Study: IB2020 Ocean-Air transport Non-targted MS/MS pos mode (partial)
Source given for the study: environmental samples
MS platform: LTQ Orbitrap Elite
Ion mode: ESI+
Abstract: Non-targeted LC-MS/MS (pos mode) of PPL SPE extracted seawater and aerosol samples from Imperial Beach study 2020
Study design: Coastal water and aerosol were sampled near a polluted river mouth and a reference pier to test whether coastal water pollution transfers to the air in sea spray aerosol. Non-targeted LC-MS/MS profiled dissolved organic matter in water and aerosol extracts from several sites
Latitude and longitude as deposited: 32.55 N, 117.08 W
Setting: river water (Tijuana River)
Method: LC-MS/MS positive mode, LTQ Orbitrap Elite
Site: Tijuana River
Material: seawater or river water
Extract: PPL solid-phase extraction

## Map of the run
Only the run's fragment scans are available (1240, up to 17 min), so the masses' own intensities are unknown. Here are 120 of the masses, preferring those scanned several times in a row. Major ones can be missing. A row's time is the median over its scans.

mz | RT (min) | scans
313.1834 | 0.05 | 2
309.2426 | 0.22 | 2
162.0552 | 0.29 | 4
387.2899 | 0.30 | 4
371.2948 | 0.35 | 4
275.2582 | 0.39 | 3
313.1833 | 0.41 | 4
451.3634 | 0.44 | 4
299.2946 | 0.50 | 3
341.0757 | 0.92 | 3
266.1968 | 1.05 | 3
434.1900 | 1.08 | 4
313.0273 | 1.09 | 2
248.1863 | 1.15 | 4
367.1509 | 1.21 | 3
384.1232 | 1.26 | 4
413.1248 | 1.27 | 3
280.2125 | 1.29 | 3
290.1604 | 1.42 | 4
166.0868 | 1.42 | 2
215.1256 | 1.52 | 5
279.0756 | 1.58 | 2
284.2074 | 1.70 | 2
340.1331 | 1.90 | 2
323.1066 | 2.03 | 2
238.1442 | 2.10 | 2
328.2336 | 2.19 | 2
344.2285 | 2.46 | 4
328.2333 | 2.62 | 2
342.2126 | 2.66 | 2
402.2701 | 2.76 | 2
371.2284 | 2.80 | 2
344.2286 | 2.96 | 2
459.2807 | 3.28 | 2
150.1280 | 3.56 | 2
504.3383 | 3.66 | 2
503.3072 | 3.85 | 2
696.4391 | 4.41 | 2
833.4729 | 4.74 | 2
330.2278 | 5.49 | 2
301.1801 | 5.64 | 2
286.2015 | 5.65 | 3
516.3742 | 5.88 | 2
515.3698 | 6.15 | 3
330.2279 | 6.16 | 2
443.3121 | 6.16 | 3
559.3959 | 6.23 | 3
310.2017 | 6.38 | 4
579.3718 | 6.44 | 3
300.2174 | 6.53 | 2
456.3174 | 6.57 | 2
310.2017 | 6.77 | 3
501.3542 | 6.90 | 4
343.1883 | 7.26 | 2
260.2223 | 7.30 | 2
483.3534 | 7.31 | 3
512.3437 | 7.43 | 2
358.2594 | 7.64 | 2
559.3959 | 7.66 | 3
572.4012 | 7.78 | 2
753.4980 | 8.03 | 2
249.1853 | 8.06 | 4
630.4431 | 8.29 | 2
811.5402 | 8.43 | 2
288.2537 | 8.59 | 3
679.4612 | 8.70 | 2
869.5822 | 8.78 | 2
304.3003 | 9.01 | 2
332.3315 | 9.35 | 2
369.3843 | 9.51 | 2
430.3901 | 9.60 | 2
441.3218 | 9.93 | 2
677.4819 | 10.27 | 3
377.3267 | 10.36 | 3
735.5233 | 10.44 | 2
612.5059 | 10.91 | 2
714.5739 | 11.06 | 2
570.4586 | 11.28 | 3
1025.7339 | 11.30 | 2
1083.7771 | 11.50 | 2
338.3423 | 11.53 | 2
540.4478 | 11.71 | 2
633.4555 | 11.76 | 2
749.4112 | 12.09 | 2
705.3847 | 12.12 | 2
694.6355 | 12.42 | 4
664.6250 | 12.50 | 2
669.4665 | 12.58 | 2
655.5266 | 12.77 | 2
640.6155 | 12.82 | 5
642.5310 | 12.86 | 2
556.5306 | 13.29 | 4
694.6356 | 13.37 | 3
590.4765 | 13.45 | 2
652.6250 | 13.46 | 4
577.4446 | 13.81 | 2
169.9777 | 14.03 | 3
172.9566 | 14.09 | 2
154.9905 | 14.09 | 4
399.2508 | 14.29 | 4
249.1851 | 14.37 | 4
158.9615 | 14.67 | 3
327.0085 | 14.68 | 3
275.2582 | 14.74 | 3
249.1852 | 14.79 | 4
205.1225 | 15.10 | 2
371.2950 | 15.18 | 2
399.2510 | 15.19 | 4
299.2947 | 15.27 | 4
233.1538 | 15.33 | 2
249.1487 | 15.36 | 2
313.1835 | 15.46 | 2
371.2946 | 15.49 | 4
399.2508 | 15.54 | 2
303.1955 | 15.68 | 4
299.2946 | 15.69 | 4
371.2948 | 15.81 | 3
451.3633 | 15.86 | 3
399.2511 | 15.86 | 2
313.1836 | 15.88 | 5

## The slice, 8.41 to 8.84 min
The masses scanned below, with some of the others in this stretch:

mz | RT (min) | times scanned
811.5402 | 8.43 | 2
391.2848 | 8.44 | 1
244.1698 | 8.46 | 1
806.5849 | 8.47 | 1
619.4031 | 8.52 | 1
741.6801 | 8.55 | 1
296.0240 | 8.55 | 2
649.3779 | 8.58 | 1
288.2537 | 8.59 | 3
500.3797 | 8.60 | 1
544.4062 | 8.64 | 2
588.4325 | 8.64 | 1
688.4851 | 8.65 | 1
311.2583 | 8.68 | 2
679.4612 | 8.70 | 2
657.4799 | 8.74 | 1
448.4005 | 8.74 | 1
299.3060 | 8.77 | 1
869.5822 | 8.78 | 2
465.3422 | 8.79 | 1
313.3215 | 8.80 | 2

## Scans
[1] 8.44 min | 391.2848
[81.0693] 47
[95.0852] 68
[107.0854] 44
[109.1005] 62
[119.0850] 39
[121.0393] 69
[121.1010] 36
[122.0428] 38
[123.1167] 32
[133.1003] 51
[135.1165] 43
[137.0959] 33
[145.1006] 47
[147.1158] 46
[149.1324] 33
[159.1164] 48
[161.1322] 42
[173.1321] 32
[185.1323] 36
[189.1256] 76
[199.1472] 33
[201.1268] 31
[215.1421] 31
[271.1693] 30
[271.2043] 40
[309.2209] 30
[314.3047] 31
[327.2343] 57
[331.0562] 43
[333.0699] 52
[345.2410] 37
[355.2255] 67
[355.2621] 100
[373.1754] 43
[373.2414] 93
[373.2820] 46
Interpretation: Ion formula C24H39O4+; adduct and structure open.
Peak formulas, by exact mass:
- 81.0693 = C6H9+
- 95.0852 = C7H11+
- 107.0854 = C8H11+
- 109.1005 = C8H13+
- 119.0850 = C9H11+
- 121.1010 = C9H13+
- 123.1167 = C9H15+
- 133.1003 = C10H13+
- 135.1165 = C10H15+
- 137.0959 = C9H13O+
- 145.1006 = C11H13+
- 147.1158 = C11H15+
- 149.1324 = C11H17+
- 159.1164 = C12H15+
- 161.1322 = C12H17+
- 173.1321 = C13H17+
- 185.1323 = C14H17+
- 199.1472 = C15H19+
- 201.1268 = C14H17O+
- 215.1421 = C15H19O+
- 271.2043 = C19H27O+
- 309.2209 = C22H29O+
- 345.2410 = C22H33O3+ (C2H6O lost)
- 355.2621 = C24H35O2+ (2 H2O lost)

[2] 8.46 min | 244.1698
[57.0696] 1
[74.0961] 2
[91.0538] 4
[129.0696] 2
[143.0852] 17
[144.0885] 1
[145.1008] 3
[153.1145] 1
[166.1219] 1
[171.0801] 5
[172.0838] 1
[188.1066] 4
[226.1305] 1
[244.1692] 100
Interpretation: [M+H]+ of C16H21NO; best candidate, uncertain: Isobutylphendienamide, CC(C)CNC(=O)C=CC=CCc1ccccc1.
Possible structures for C16H21NO [M+H]+ (probability):
- Isobutylphendienamide, CC(C)CNC(=O)C=CC=CCc1ccccc1 (0.63)
- something else (0.37)
Peak formulas, by exact mass:
- 57.0696 = C4H9+
- 74.0961 = C4H12N+
- 91.0538 = C7H7+
- 129.0696 = C10H9+
- 143.0852 = C11H11+
- 145.1008 = C11H13+ (C5H9NO lost)
- 171.0801 = C12H11O+ (C4H11N lost)
- 188.1066 = C12H14NO+ (C4H8 lost)
- 244.1692 = C16H22NO+ (precursor)

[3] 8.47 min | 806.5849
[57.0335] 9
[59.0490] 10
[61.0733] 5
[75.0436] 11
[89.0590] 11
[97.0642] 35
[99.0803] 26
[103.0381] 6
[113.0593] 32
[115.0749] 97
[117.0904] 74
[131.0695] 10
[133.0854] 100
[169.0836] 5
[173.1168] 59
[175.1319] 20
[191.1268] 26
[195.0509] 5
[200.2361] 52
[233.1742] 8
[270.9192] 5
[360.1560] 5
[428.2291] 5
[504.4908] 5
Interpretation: Ion formula probably C39H84NO15+.
Peak formulas, by exact mass:
- 57.0335 = C3H5O+
- 59.0490 = C3H7O+
- 75.0436 = C3H7O2+
- 89.0590 = C4H9O2+
- 97.0642 = C6H9O+
- 99.0803 = C6H11O+
- 103.0381 = C4H7O3+
- 113.0593 = C6H9O2+
- 115.0749 = C6H11O2+
- 117.0904 = C6H13O2+
- 131.0695 = C6H11O3+
- 133.0854 = C6H13O3+
- 173.1168 = C9H17O3+
- 175.1319 = C9H19O3+
- 191.1268 = C9H19O4+
- 200.2361 = C13H30N+
- 233.1742 = C12H25O4+

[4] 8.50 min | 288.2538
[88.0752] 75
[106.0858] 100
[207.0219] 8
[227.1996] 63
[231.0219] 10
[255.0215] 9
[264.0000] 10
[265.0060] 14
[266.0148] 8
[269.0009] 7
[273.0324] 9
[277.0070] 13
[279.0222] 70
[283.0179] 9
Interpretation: Likely Lauryl diethanolamide, CCCCCCCCCCCC(=O)N(CCO)CCO or a close isomer (C16H33NO3, [M+H]+). This scan alone may not settle the call.
Possible structures for C16H33NO3 [M+H]+ (probability):
- Lauryl diethanolamide, CCCCCCCCCCCC(=O)N(CCO)CCO (0.39)
- something else (0.61)
Peak formulas, by exact mass:
- 88.0752 = C4H10NO+
- 106.0858 = C4H12NO2+
- 227.1996 = C14H27O2+ (C2H7NO lost)

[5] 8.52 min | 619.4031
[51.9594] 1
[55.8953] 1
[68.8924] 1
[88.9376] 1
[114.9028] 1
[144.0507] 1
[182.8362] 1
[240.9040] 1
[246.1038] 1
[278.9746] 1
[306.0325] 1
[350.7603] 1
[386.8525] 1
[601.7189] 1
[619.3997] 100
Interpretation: Ion formula probably C30H60NaO11+. This ion alone may not settle the call.

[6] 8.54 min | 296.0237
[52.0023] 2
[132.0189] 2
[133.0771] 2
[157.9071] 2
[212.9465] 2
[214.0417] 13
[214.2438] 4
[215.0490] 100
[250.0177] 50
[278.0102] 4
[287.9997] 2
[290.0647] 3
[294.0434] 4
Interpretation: [M+H]+ of C14H11Cl2NO2, probably Diclofenac, O=C(O)Cc1ccccc1Nc1c(Cl)cccc1Cl.
Possible structures for C14H11Cl2NO2 [M+H]+ (probability):
- Diclofenac, O=C(O)Cc1ccccc1Nc1c(Cl)cccc1Cl (0.79)
- 2-[3-amino-2-(2,6-dichlorophenyl)phenyl]acetic acid, Nc1cccc(CC(=O)O)c1-c1c(Cl)cccc1Cl (0.05)
- something else (0.16)
Peak formulas, by exact mass:
- 214.0417 = C13H9ClN+ (CH3ClO2 lost)
- 215.0490 = C13H10ClN+•
- 250.0177 = C13H10Cl2N+ (CH2O2 lost)

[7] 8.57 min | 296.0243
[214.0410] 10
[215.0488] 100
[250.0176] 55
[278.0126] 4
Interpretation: [M+H]+ of C14H11Cl2NO2, probably Diclofenac, O=C(O)Cc1ccccc1Nc1c(Cl)cccc1Cl.
Possible structures for C14H11Cl2NO2 [M+H]+ (probability):
- Diclofenac, O=C(O)Cc1ccccc1Nc1c(Cl)cccc1Cl (0.80)
- 2-[3-amino-2-(2,6-dichlorophenyl)phenyl]acetic acid, Nc1cccc(CC(=O)O)c1-c1c(Cl)cccc1Cl (0.05)
- something else (0.15)
Peak formulas, by exact mass:
- 214.0410 = C13H9ClN+ (CH3ClO2 lost)
- 215.0488 = C13H10ClN+•
- 250.0176 = C13H10Cl2N+ (CH2O2 lost)

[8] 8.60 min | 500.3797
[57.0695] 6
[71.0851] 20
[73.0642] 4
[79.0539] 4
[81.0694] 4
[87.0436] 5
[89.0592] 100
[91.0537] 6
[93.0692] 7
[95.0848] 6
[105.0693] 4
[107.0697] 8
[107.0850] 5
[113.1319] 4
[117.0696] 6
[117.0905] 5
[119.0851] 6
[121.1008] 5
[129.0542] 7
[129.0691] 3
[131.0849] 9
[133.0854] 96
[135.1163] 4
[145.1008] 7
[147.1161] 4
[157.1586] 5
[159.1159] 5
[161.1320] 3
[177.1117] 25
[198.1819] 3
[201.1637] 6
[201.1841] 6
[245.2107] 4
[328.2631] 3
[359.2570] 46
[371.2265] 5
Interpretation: [M+NH4]+ of C24H50O9; best candidate, uncertain: CCCCCCCCOCCOCCOCCOCCOCCOCCOCCOCCO. Likely class: Organooxygen compounds.
Possible structures for C24H50O9 [M+NH4]+ (probability):
- CCCCCCCCOCCOCCOCCOCCOCCOCCOCCOCCO (0.60)
- something else (0.40)
Peak formulas, by exact mass:
- 57.0695 = C4H9+
- 71.0851 = C5H11+
- 73.0642 = C4H9O+
- 81.0694 = C6H9+
- 87.0436 = C4H7O2+
- 89.0592 = C4H9O2+
- 91.0537 = C7H7+
- 93.0692 = C7H9+
- 95.0848 = C7H11+
- 105.0693 = C8H9+
- 107.0697 = C4H11O3+
- 107.0850 = C8H11+
- 113.1319 = C8H17+
- 117.0696 = C9H9+
- 117.0905 = C6H13O2+
- 119.0851 = C9H11+
- 121.1008 = C9H13+
- 129.0542 = C6H9O3+
- 131.0849 = C10H11+
- 133.0854 = C6H13O3+
- 145.1008 = C11H13+
- 157.1586 = C10H21O+
- 159.1159 = C12H15+
- 177.1117 = C8H17O4+
- 201.1637 = C15H21+
- 201.1841 = C12H25O2+
- 371.2265 = C16H35O9+

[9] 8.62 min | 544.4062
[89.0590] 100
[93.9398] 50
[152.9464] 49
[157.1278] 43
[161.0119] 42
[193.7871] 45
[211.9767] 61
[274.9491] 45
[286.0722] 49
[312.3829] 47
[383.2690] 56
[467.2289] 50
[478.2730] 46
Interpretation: Ion formula C26H58NO10+; adduct and structure open. This scan alone may not settle the call.

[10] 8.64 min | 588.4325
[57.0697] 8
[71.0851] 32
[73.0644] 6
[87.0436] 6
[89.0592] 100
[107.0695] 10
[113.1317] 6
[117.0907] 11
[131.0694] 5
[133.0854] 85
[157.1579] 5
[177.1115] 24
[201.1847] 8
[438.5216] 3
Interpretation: Ion C28H62NO11+, likely [M+NH4]+ of C28H58O11; structure open.
Possible structures for C28H58O11 [M+NH4]+ (probability):
- CCCCCCCCOCCOCCOCCOCCOCCOCCOCCOCCOCCOCCO (0.50)
- CCCCC(CC)COCCOCCOCCOCCOCCOCCOCCOCCOCCOCCO (0.06)
- something else (0.44)
Peak formulas, by exact mass:
- 57.0697 = C4H9+
- 71.0851 = C5H11+
- 73.0644 = C4H9O+
- 87.0436 = C4H7O2+
- 89.0592 = C4H9O2+
- 107.0695 = C4H11O3+
- 113.1317 = C8H17+
- 117.0907 = C6H13O2+
- 131.0694 = C6H11O3+
- 133.0854 = C6H13O3+
- 157.1579 = C10H21O+
- 177.1115 = C8H17O4+
- 201.1847 = C12H25O2+

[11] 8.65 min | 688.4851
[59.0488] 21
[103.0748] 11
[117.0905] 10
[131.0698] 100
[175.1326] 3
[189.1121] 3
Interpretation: Ion C33H70NO13+, likely [M+NH4]+ of C33H66O13; structure open. Likely class: Organooxygen compounds.
Possible structures for C33H66O13 [M+NH4]+ (probability):
- CC(O)COC(C)COC(C)COC(C)COC(C)COC(C)COC(C)COC(C)COC(C)COC(C)COC(C)C(=O)O (in silico) (0.10)
- CC(O)COC(C)COC(C)COC(C)COC(C)COC(C)COC(C)COC(C)COC(C)COC(C)COCCC(=O)O (0.08)
- something else (0.82)
Peak formulas, by exact mass:
- 59.0488 = C3H7O+
- 103.0748 = C5H11O2+
- 117.0905 = C6H13O2+
- 131.0698 = C6H11O3+

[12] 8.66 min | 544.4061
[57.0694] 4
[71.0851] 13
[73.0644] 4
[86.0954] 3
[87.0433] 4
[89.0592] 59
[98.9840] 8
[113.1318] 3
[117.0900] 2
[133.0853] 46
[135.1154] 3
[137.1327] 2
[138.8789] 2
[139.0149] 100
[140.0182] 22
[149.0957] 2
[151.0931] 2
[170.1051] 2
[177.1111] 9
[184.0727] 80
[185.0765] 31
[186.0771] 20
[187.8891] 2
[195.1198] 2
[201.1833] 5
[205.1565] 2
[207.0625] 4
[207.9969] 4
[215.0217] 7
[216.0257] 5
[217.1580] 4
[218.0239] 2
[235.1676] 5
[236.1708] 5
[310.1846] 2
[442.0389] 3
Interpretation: Low-mass fragments fit 133.0853 C6H13O3+, 89.0592 C4H9O2+, 71.0851 C5H11+. Commonly read as 133.0853 (polyethylene glycol unit), 89.0592 (polyethylene glycol unit), though other structures fit.

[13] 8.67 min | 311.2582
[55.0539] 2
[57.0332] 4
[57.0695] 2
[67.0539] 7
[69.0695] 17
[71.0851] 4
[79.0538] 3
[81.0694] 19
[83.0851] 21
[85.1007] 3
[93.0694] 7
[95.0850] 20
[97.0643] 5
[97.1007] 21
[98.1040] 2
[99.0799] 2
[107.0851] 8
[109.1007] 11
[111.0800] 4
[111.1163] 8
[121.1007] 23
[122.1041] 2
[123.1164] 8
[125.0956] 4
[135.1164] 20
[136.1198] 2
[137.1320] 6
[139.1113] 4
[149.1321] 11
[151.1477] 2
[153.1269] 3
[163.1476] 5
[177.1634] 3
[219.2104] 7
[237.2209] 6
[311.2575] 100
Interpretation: Ion C19H35O3+, likely [M+H-H2O]+ of C19H36O4; structure open. Likely class: Glycerolipids.
Peak formulas, by exact mass:
- 55.0539 = C4H7+
- 57.0332 = C3H5O+
- 57.0695 = C4H9+
- 67.0539 = C5H7+
- 69.0695 = C5H9+
- 71.0851 = C5H11+
- 79.0538 = C6H7+
- 81.0694 = C6H9+
- 83.0851 = C6H11+
- 85.1007 = C6H13+
- 93.0694 = C7H9+
- 95.0850 = C7H11+
- 97.0643 = C6H9O+
- 97.1007 = C7H13+
- 99.0799 = C6H11O+
- 107.0851 = C8H11+
- 109.1007 = C8H13+
- 111.0800 = C7H11O+
- 111.1163 = C8H15+
- 121.1007 = C9H13+
- 123.1164 = C9H15+
- 125.0956 = C8H13O+
- 135.1164 = C10H15+
- 137.1320 = C10H17+
- 139.1113 = C9H15O+
- 149.1321 = C11H17+
- 151.1477 = C11H19+
- 153.1269 = C10H17O+
- 163.1476 = C12H19+
- 177.1634 = C13H21+
- 219.2104 = C16H27+ (C3H8O3 lost)
- 237.2209 = C16H29O+ (C3H6O2 lost)
- 311.2575 = C19H35O3+ (precursor)

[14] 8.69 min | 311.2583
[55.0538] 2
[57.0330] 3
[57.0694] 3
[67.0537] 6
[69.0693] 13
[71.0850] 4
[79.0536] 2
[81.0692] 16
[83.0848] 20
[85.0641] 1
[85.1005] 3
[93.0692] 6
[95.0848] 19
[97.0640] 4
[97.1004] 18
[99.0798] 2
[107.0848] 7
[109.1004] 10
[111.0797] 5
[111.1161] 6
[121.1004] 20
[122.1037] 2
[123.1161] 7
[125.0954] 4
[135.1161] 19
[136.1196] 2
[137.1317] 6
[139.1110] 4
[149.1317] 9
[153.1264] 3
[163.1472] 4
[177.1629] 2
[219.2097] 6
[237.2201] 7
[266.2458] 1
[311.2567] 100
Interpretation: Ion C19H35O3+, likely [M+H-H2O]+ of C19H36O4; structure open.
Peak formulas, by exact mass:
- 55.0538 = C4H7+
- 57.0330 = C3H5O+
- 57.0694 = C4H9+
- 67.0537 = C5H7+
- 69.0693 = C5H9+
- 71.0850 = C5H11+
- 79.0536 = C6H7+
- 81.0692 = C6H9+
- 83.0848 = C6H11+
- 85.0641 = C5H9O+
- 85.1005 = C6H13+
- 93.0692 = C7H9+
- 95.0848 = C7H11+
- 97.0640 = C6H9O+
- 97.1004 = C7H13+
- 99.0798 = C6H11O+
- 107.0848 = C8H11+
- 109.1004 = C8H13+
- 111.0797 = C7H11O+
- 111.1161 = C8H15+
- 121.1004 = C9H13+
- 123.1161 = C9H15+
- 125.0954 = C8H13O+
- 135.1161 = C10H15+
- 137.1317 = C10H17+
- 139.1110 = C9H15O+
- 149.1317 = C11H17+
- 153.1264 = C10H17O+
- 163.1472 = C12H19+
- 177.1629 = C13H21+
- 219.2097 = C16H27+ (C3H8O3 lost)
- 237.2201 = C16H29O+ (C3H6O2 lost)
- 311.2567 = C19H35O3+ (precursor)

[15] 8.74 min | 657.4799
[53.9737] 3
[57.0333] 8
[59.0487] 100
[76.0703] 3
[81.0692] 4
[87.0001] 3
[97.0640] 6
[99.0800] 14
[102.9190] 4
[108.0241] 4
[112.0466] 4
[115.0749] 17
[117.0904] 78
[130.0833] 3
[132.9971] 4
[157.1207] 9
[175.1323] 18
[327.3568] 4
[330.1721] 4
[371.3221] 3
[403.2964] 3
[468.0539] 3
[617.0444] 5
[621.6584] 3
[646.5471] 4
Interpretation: [M+H]+ of C33H68O12, probably PPG (11), CC(O)COC(C)COC(C)COC(C)COC(C)COC(C)COC(C)COC(C)COC(C)COC(C)COC(C)CO.
Possible structures for C33H68O12 [M+H]+ (probability):
- PPG (11), CC(O)COC(C)COC(C)COC(C)COC(C)COC(C)COC(C)COC(C)COC(C)COC(C)COC(C)CO (0.90)
- something else (0.10)
Peak formulas, by exact mass:
- 57.0333 = C3H5O+
- 59.0487 = C3H7O+
- 97.0640 = C6H9O+
- 99.0800 = C6H11O+
- 115.0749 = C6H11O2+
- 117.0904 = C6H13O2+
- 157.1207 = C9H17O2+
- 175.1323 = C9H19O3+

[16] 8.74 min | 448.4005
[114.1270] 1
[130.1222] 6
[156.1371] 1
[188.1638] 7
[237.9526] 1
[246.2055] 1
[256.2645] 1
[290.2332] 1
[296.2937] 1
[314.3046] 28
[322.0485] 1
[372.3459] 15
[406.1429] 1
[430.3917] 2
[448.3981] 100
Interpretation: Best formula C25H53NO5 as [M+H]+; not identified further.
Peak formulas, by exact mass:
- 130.1222 = C7H16NO+
- 188.1638 = C10H22NO2+
- 314.3046 = C19H40NO2+
- 372.3459 = C22H46NO3+ (C3H8O2 lost)
- 448.3981 = C25H54NO5+ (precursor)

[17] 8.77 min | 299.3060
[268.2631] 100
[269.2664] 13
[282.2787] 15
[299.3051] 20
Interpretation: Tentatively N-[3-(methylamino)propyl]tetradecanamide, CCCCCCCCCCCCCC(=O)NCCCNC or a related isomer (C18H38N2O, [M+H]+).
Peak formulas, by exact mass:
- 268.2631 = C17H34NO+ (CH5N lost)
- 282.2787 = C18H36NO+ (NH3 lost)
- 299.3051 = C18H39N2O+ (precursor)

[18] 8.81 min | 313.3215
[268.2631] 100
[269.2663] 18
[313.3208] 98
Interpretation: Likely N-[3-(dimethylamino)propyl]tetradecanamide, CCCCCCCCCCCCCC(=O)NCCCN(C)C or a close isomer (C19H40N2O, [M+H]+).
Peak formulas, by exact mass:
- 268.2631 = C17H34NO+ (C2H7N lost)
- 313.3208 = C19H41N2O+ (precursor)

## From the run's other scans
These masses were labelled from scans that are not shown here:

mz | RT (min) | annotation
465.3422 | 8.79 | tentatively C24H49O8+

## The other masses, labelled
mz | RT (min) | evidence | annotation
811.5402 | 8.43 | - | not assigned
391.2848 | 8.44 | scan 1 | C24H39O4+
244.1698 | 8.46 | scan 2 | tentatively Isobutylphendienamide, C16H21NO [M+H]+
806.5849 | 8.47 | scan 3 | tentatively C39H84NO15+
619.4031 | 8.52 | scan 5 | tentatively C30H60NaO11+
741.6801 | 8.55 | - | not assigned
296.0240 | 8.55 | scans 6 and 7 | likely Diclofenac, C14H11Cl2NO2 [M+H]+
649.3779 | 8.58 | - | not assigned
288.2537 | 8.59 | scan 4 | likely Lauryl diethanolamide or an isomer, C16H33NO3 [M+H]+, usually a lab contaminant
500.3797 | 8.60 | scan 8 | tentatively CCCCCCCCOCCOCCOCCOCCOCCOCCOCCOCCO, C24H50O9 [M+NH4]+, usually a lab contaminant
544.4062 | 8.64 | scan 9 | probably C26H58NO10+
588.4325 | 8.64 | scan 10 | probably C28H58O11 [M+NH4]+
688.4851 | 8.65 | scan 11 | probably C33H66O13 [M+NH4]+
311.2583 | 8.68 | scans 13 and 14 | probably C19H36O4 [M+H-H2O]+
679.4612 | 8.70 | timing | probably [M+Na]+ of the molecule that gives 657.4799 (likely PPG (11)), usually a lab contaminant
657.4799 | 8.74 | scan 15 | likely PPG (11), C33H68O12 [M+H]+, usually a lab contaminant
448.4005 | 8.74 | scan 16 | probably C25H53NO5 [M+H]+
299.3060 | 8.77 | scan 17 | tentatively N-[3-(methylamino)propyl]tetradecanamide or an isomer, C18H38N2O [M+H]+, usually a lab contaminant
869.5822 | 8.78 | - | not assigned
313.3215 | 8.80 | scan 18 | likely N-[3-(dimethylamino)propyl]tetradecanamide or an isomer, C19H40N2O [M+H]+, usually a lab contaminant

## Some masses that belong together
- At 8.74 min, 2 masses probably come from one molecule, likely PPG (11) (C33H68O12), usually a lab contaminant: 657.4799 [M+H]+ and 679.4612 [M+Na]+.